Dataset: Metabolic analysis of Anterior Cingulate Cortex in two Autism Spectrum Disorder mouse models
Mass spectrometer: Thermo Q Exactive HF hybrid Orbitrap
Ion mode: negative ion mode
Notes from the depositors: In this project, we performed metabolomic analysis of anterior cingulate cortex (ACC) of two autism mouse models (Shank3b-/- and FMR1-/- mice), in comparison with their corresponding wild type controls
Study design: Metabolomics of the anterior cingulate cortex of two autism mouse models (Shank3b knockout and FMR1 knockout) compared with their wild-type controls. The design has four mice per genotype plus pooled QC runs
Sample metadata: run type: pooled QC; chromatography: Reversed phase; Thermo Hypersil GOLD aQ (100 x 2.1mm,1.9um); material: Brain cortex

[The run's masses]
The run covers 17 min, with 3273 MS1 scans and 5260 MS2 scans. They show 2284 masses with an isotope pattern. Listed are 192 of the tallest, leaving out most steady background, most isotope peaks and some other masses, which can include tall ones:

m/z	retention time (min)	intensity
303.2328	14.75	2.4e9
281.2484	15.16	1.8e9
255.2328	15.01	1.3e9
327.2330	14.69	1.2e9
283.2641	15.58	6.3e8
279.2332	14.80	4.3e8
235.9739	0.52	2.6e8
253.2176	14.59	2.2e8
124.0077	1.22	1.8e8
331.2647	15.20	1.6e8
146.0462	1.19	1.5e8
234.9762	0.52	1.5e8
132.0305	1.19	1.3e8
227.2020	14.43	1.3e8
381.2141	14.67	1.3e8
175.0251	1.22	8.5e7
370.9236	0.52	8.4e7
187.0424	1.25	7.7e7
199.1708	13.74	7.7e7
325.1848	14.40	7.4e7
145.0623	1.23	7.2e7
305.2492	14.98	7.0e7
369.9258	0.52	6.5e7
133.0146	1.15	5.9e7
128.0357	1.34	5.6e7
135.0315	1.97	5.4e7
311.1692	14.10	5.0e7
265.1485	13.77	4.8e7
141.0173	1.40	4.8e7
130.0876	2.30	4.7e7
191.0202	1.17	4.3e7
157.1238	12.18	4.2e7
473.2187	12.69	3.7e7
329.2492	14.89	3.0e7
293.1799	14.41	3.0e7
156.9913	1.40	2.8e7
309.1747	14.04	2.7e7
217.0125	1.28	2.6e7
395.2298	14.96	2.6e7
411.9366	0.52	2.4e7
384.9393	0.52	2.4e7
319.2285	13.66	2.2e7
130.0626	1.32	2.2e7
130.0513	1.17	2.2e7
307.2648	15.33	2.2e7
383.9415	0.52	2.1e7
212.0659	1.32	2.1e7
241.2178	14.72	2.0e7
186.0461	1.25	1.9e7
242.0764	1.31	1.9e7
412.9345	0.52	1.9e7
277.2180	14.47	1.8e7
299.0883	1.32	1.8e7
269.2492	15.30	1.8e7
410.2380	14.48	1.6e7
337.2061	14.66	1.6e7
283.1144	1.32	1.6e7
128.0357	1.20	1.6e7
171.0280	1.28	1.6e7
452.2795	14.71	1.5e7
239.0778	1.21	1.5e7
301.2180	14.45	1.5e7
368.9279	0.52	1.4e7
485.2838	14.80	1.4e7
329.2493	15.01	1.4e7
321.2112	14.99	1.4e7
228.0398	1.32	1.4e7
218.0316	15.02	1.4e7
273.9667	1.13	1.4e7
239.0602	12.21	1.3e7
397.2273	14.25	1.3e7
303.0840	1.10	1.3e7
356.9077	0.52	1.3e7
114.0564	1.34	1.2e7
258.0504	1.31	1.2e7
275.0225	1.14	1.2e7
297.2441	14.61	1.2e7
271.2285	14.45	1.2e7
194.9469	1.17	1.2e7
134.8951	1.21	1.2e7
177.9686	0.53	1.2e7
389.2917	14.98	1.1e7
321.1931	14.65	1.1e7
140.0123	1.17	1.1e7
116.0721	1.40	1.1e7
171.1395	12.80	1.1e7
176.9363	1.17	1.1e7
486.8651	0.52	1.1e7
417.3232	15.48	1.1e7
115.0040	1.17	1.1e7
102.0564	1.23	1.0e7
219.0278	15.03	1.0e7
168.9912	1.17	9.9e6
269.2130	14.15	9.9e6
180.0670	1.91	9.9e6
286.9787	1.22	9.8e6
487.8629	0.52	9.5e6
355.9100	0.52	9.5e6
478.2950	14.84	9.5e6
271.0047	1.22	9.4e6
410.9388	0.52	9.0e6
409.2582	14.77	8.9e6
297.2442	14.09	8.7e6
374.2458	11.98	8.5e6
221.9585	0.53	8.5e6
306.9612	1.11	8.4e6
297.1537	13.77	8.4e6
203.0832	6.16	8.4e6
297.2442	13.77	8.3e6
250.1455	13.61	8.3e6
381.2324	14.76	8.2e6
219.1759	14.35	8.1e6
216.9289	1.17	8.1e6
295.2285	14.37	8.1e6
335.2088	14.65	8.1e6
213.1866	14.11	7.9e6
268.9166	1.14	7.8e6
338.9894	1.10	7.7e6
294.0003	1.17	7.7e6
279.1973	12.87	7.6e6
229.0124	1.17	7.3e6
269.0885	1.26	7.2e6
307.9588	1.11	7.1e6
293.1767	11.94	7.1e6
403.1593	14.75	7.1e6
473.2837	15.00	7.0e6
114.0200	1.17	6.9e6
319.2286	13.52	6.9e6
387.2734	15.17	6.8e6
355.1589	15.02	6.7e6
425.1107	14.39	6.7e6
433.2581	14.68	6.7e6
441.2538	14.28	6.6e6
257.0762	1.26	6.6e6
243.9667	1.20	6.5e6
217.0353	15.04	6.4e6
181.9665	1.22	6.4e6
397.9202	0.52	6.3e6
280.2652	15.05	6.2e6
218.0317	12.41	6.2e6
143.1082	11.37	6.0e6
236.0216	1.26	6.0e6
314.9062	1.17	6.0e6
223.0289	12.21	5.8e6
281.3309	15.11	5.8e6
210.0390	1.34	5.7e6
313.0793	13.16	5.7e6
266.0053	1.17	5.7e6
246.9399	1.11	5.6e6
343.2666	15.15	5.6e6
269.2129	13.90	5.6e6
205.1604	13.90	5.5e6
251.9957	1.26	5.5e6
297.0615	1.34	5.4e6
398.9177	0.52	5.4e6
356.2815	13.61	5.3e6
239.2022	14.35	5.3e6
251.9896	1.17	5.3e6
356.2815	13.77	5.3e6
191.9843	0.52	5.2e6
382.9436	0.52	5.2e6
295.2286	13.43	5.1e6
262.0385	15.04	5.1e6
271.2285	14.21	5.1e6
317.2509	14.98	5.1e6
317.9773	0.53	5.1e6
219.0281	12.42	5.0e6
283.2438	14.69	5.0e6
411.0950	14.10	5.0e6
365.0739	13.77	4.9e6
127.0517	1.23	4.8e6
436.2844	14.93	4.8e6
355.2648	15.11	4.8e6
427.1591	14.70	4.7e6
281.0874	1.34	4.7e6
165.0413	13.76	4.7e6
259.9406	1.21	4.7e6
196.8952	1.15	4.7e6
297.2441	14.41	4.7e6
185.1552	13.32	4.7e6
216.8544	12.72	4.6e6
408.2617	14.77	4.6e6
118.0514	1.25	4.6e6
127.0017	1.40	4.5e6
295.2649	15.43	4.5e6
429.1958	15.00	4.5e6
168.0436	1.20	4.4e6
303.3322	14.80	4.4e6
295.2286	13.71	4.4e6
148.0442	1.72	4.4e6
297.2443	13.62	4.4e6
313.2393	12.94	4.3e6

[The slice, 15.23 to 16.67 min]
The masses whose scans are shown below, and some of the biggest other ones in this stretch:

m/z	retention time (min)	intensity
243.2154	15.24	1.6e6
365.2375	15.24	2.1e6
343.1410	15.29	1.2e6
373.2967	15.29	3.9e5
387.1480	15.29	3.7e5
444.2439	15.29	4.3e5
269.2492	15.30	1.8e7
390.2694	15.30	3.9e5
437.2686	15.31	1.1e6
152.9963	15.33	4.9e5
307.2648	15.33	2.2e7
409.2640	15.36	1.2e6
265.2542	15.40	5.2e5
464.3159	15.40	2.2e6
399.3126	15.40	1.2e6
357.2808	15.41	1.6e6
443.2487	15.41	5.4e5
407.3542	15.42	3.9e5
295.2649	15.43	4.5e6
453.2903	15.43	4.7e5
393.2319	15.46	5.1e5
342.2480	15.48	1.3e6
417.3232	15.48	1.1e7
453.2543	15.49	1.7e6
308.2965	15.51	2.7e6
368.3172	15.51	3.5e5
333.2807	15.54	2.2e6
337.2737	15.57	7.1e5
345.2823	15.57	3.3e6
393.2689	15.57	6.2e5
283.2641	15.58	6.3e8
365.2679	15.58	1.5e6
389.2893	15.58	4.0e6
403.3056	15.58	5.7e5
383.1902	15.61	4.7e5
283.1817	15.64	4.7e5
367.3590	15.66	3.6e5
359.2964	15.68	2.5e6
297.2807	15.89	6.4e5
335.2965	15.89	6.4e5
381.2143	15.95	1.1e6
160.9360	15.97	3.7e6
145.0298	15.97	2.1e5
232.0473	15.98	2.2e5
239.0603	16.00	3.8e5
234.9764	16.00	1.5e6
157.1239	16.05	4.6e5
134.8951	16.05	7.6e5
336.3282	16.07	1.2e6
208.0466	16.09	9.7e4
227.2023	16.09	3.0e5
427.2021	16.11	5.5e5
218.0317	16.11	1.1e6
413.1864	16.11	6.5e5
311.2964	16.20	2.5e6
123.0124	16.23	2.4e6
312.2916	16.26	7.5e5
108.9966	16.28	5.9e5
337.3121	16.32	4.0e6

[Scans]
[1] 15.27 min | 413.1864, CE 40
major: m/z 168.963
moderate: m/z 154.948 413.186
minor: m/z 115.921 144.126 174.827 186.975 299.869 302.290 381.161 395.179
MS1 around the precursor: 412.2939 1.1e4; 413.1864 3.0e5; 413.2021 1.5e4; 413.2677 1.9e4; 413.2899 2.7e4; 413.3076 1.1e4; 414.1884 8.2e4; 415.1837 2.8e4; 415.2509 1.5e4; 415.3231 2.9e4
Tentative formulas, best first: C17H33O9S- 0.22.

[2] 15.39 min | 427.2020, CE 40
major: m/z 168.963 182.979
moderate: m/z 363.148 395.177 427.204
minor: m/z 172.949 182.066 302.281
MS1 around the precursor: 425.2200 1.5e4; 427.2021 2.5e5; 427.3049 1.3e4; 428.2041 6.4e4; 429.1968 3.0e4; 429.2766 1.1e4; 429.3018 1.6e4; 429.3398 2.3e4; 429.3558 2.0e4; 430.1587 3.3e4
Tentative formulas, best first: C18H35O9S- 0.12.

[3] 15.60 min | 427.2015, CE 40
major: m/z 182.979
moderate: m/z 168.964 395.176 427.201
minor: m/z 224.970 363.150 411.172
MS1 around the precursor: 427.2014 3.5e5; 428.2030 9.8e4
Tentative formulas, best first: C18H35O9S- 0.33. Mass differences fit CH4O to 395.176.

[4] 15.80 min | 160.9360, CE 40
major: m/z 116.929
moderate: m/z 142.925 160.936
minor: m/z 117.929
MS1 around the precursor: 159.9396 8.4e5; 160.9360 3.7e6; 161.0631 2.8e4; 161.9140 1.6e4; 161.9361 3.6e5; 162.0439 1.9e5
Reads as inorganic or metal-containing ion.

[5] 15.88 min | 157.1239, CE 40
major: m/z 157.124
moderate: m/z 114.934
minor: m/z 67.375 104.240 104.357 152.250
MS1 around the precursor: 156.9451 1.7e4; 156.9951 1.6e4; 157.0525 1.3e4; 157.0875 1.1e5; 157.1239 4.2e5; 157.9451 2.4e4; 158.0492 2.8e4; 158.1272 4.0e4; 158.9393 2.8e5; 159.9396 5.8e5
The ion is C9H17O2-. This scan alone may not settle the call.

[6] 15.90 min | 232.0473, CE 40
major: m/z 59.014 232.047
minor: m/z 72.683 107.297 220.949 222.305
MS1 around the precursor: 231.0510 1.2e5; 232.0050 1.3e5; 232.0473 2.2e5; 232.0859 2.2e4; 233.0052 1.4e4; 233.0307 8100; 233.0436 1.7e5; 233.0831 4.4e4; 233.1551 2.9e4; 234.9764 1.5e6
Best ion formula, uncertain: C8H10NO7-. This scan alone may not settle the call.
Fragment ions:
- 59.014 C2H3O2-
- 232.047 precursor
Chance of each structure for C8H11NO7 [M-H]-:
- 2,3-diacetyloxy-4-amino-4-oxobutanoic acid, CC(=O)OC(C(N)=O)C(OC(C)=O)C(=O)O, p=17%
- CC(=O)OC1COC2C(O[N+](=O)[O-])COC12, p=4%
- other, p=79%

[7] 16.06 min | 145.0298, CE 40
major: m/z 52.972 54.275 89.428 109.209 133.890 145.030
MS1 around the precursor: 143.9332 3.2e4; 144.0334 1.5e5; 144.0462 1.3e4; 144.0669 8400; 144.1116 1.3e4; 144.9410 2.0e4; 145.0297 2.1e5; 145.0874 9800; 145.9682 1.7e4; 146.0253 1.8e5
The ion is C9H5O2-. This scan alone may not settle the call. Some main peaks are unassigned, so the spectrum may be mixed.

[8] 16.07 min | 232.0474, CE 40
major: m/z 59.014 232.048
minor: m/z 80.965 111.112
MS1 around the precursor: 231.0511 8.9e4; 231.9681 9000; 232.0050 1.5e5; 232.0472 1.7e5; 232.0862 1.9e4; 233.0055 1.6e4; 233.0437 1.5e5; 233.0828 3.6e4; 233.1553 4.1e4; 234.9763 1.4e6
Best ion formula, uncertain: C8H10NO7-. This scan alone may not settle the call. The spectrum may be mixed.
Fragment ions:
- 59.014 C2H3O2-
- 232.048 precursor
Chance of each structure for C8H11NO7 [M-H]-:
- 2,3-diacetyloxy-4-amino-4-oxobutanoic acid, CC(=O)OC(C(N)=O)C(OC(C)=O)C(=O)O, p=17%
- CC(=O)OC1COC2C(O[N+](=O)[O-])COC12, p=4%
- other, p=79%

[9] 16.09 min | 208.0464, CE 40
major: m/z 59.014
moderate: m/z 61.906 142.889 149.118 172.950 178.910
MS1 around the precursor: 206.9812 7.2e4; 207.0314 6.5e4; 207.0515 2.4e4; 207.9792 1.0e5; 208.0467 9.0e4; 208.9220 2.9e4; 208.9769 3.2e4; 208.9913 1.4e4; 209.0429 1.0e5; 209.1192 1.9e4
Best ion formula, uncertain: C6H10NO7-. This scan alone may not settle the call. The spectrum may be mixed.
Fragment ions:
- 59.014 C2H3O2-

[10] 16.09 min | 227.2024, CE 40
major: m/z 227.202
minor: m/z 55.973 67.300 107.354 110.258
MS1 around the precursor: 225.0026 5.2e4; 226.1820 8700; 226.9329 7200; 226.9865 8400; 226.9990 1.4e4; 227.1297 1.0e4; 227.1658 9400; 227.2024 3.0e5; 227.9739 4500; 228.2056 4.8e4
Best ion formula, uncertain: C14H27O2-. This scan alone may not settle the call.

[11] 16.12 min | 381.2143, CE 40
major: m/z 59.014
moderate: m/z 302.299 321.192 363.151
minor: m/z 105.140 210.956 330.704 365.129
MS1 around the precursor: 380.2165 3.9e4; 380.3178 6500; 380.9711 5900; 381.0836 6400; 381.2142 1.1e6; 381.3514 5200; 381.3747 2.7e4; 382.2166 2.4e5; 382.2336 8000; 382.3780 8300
Tentative formulas, best first: C17H33O9- 0.67. Assuming C17H33O9-: assigned ions: 321.192 C15H29O7-, 59.014 C2H3O2-.

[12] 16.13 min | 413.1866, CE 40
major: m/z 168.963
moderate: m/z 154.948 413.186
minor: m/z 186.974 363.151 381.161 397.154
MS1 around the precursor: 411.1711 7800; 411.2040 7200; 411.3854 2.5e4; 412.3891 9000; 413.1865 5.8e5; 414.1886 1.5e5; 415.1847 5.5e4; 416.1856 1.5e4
Tentative formulas, best first: C17H33O9S- 0.11.

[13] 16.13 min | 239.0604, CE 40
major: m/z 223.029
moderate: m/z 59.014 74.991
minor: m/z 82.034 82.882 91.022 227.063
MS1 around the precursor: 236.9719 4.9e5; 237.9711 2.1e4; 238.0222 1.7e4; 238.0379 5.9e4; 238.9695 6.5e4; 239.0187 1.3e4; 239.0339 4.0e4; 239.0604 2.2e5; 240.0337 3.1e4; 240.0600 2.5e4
Best ion formula, uncertain: C8H15O6S-. This scan alone may not settle the call.
Fragment ions:
- 59.014 C2H3O2-
- 74.991 C2H3OS-
- 91.022 C3H7OS-
- 223.029 C7H11O6S-

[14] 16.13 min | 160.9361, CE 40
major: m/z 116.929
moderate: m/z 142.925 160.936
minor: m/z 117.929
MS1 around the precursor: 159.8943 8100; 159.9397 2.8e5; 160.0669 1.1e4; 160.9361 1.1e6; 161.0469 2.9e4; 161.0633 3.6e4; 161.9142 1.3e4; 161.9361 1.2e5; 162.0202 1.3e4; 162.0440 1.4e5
Reads as inorganic or metal-containing ion.

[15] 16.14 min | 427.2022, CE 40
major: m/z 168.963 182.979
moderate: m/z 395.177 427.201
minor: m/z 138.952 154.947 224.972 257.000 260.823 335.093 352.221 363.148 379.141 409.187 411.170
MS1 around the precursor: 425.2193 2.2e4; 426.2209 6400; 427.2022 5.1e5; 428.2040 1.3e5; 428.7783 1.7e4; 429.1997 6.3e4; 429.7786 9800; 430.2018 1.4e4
Tentative formulas, best first: C18H35O9S- 0.16. Mass differences fit CH4O to 395.177.

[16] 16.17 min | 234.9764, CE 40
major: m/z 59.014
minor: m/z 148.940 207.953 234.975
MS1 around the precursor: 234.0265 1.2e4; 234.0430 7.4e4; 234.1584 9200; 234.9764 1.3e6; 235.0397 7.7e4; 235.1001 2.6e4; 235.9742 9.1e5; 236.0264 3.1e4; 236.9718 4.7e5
Tentative formulas, best first: C6H4ClN2O6- 0.18.

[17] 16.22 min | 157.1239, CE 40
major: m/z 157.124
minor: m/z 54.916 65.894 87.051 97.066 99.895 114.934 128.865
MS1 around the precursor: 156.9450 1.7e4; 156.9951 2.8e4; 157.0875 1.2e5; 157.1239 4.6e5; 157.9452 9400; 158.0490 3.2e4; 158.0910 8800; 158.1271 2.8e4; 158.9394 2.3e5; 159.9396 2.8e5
Best ion formula, uncertain: C9H17O2-.

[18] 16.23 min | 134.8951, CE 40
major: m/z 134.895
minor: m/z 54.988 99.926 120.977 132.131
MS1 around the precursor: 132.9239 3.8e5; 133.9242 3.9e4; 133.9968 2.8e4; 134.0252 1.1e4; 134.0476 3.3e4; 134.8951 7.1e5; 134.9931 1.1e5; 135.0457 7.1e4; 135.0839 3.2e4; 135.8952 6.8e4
Reads as inorganic or metal-containing ion.

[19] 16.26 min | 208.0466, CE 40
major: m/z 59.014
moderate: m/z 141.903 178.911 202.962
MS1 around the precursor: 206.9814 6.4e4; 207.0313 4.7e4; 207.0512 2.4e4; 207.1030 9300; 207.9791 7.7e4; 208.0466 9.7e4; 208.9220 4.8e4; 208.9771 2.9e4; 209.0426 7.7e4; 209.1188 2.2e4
Best ion formula, uncertain: C6H10NO7-.
Fragment ions:
- 59.014 C2H3O2-

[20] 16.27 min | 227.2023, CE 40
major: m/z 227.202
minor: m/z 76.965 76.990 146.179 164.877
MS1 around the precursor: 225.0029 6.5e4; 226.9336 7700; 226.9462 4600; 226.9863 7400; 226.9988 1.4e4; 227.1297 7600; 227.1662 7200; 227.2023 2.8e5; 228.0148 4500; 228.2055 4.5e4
The ion is C14H27O2-.

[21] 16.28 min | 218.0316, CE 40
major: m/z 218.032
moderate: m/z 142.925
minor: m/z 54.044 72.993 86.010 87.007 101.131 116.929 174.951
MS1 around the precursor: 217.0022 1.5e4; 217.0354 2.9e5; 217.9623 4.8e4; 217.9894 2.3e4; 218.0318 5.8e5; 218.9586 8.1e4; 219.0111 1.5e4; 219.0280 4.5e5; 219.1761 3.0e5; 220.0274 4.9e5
Reads as inorganic or metal-containing ion. This scan alone may not settle the call.

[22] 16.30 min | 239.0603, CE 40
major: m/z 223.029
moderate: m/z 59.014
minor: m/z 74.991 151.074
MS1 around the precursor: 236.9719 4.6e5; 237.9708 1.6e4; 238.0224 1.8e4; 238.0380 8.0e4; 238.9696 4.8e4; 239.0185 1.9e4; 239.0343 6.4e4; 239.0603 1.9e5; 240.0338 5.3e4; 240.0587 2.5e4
Best ion formula, uncertain: C8H15O6S-.
Fragment ions:
- 59.014 C2H3O2-
- 74.991 C2H3OS-
- 223.029 C7H11O6S-

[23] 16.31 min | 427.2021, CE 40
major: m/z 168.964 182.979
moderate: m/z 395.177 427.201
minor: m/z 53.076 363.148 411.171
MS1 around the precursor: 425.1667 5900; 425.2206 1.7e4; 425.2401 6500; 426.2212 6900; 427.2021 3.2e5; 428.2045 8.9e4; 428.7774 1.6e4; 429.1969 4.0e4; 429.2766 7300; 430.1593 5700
Tentative formulas, best first: C18H35O9S- 0.10. Mass differences fit CH4O to 395.177.

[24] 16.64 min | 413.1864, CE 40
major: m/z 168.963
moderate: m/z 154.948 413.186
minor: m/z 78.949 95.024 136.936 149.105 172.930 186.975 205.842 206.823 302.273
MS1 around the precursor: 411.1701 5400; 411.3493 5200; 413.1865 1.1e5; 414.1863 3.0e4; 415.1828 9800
Tentative formulas, best first: C21H34ClN2S2- 0.22.

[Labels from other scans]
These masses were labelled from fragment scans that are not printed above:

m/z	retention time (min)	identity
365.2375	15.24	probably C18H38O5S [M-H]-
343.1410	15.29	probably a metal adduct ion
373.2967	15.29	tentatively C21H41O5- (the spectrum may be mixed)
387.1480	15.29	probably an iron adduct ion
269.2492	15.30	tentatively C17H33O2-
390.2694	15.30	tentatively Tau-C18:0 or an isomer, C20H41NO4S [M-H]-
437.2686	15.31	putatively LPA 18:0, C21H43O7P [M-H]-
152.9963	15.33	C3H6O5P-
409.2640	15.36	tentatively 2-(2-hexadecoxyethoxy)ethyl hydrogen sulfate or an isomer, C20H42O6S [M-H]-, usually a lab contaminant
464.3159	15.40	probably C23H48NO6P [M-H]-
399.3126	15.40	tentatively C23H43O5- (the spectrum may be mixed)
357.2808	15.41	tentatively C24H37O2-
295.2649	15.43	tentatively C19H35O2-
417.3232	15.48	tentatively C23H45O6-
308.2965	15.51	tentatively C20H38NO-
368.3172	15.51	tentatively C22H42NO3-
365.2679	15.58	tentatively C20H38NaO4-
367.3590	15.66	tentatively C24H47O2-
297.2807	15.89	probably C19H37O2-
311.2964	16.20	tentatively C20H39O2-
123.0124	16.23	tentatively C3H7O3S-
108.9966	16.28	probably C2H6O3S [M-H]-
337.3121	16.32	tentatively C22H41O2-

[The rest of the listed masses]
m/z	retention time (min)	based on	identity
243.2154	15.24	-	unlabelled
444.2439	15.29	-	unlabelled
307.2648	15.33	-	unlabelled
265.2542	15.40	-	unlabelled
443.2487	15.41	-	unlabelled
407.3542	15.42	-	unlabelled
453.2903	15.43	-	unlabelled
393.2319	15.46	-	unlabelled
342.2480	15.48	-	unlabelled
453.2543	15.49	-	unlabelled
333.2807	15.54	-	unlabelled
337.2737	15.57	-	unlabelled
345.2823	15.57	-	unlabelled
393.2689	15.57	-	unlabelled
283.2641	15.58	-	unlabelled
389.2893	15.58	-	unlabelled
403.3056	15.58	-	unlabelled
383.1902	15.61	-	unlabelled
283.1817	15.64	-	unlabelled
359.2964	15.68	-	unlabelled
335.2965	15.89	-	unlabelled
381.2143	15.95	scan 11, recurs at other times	unlabelled (perhaps background, or a peak's tail)
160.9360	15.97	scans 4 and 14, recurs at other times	probably an inorganic or metal-containing ion (perhaps background, or a peak's tail)
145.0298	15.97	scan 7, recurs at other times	probably C9H5O2- (the spectrum may be mixed) (perhaps background, or a peak's tail)
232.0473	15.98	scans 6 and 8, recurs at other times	tentatively C8H10NO7- (perhaps background, or a peak's tail)
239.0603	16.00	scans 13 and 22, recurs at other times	tentatively C8H15O6S- (perhaps background, or a peak's tail)
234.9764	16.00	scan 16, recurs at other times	unlabelled (perhaps background, or a peak's tail)
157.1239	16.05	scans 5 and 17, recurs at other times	probably C9H17O2- (perhaps background, or a peak's tail)
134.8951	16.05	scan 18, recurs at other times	probably an inorganic or metal-containing ion (perhaps background, or a peak's tail)
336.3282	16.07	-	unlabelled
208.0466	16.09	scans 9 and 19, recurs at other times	tentatively C6H10NO7- (the spectrum may be mixed) (perhaps background, or a peak's tail)
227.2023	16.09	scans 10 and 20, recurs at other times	tentatively C14H27O2- (perhaps background, or a peak's tail)
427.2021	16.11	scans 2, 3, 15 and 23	unlabelled
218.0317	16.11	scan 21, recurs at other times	probably an inorganic or metal-containing ion (perhaps background, or a peak's tail)
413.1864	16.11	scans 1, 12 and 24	unlabelled
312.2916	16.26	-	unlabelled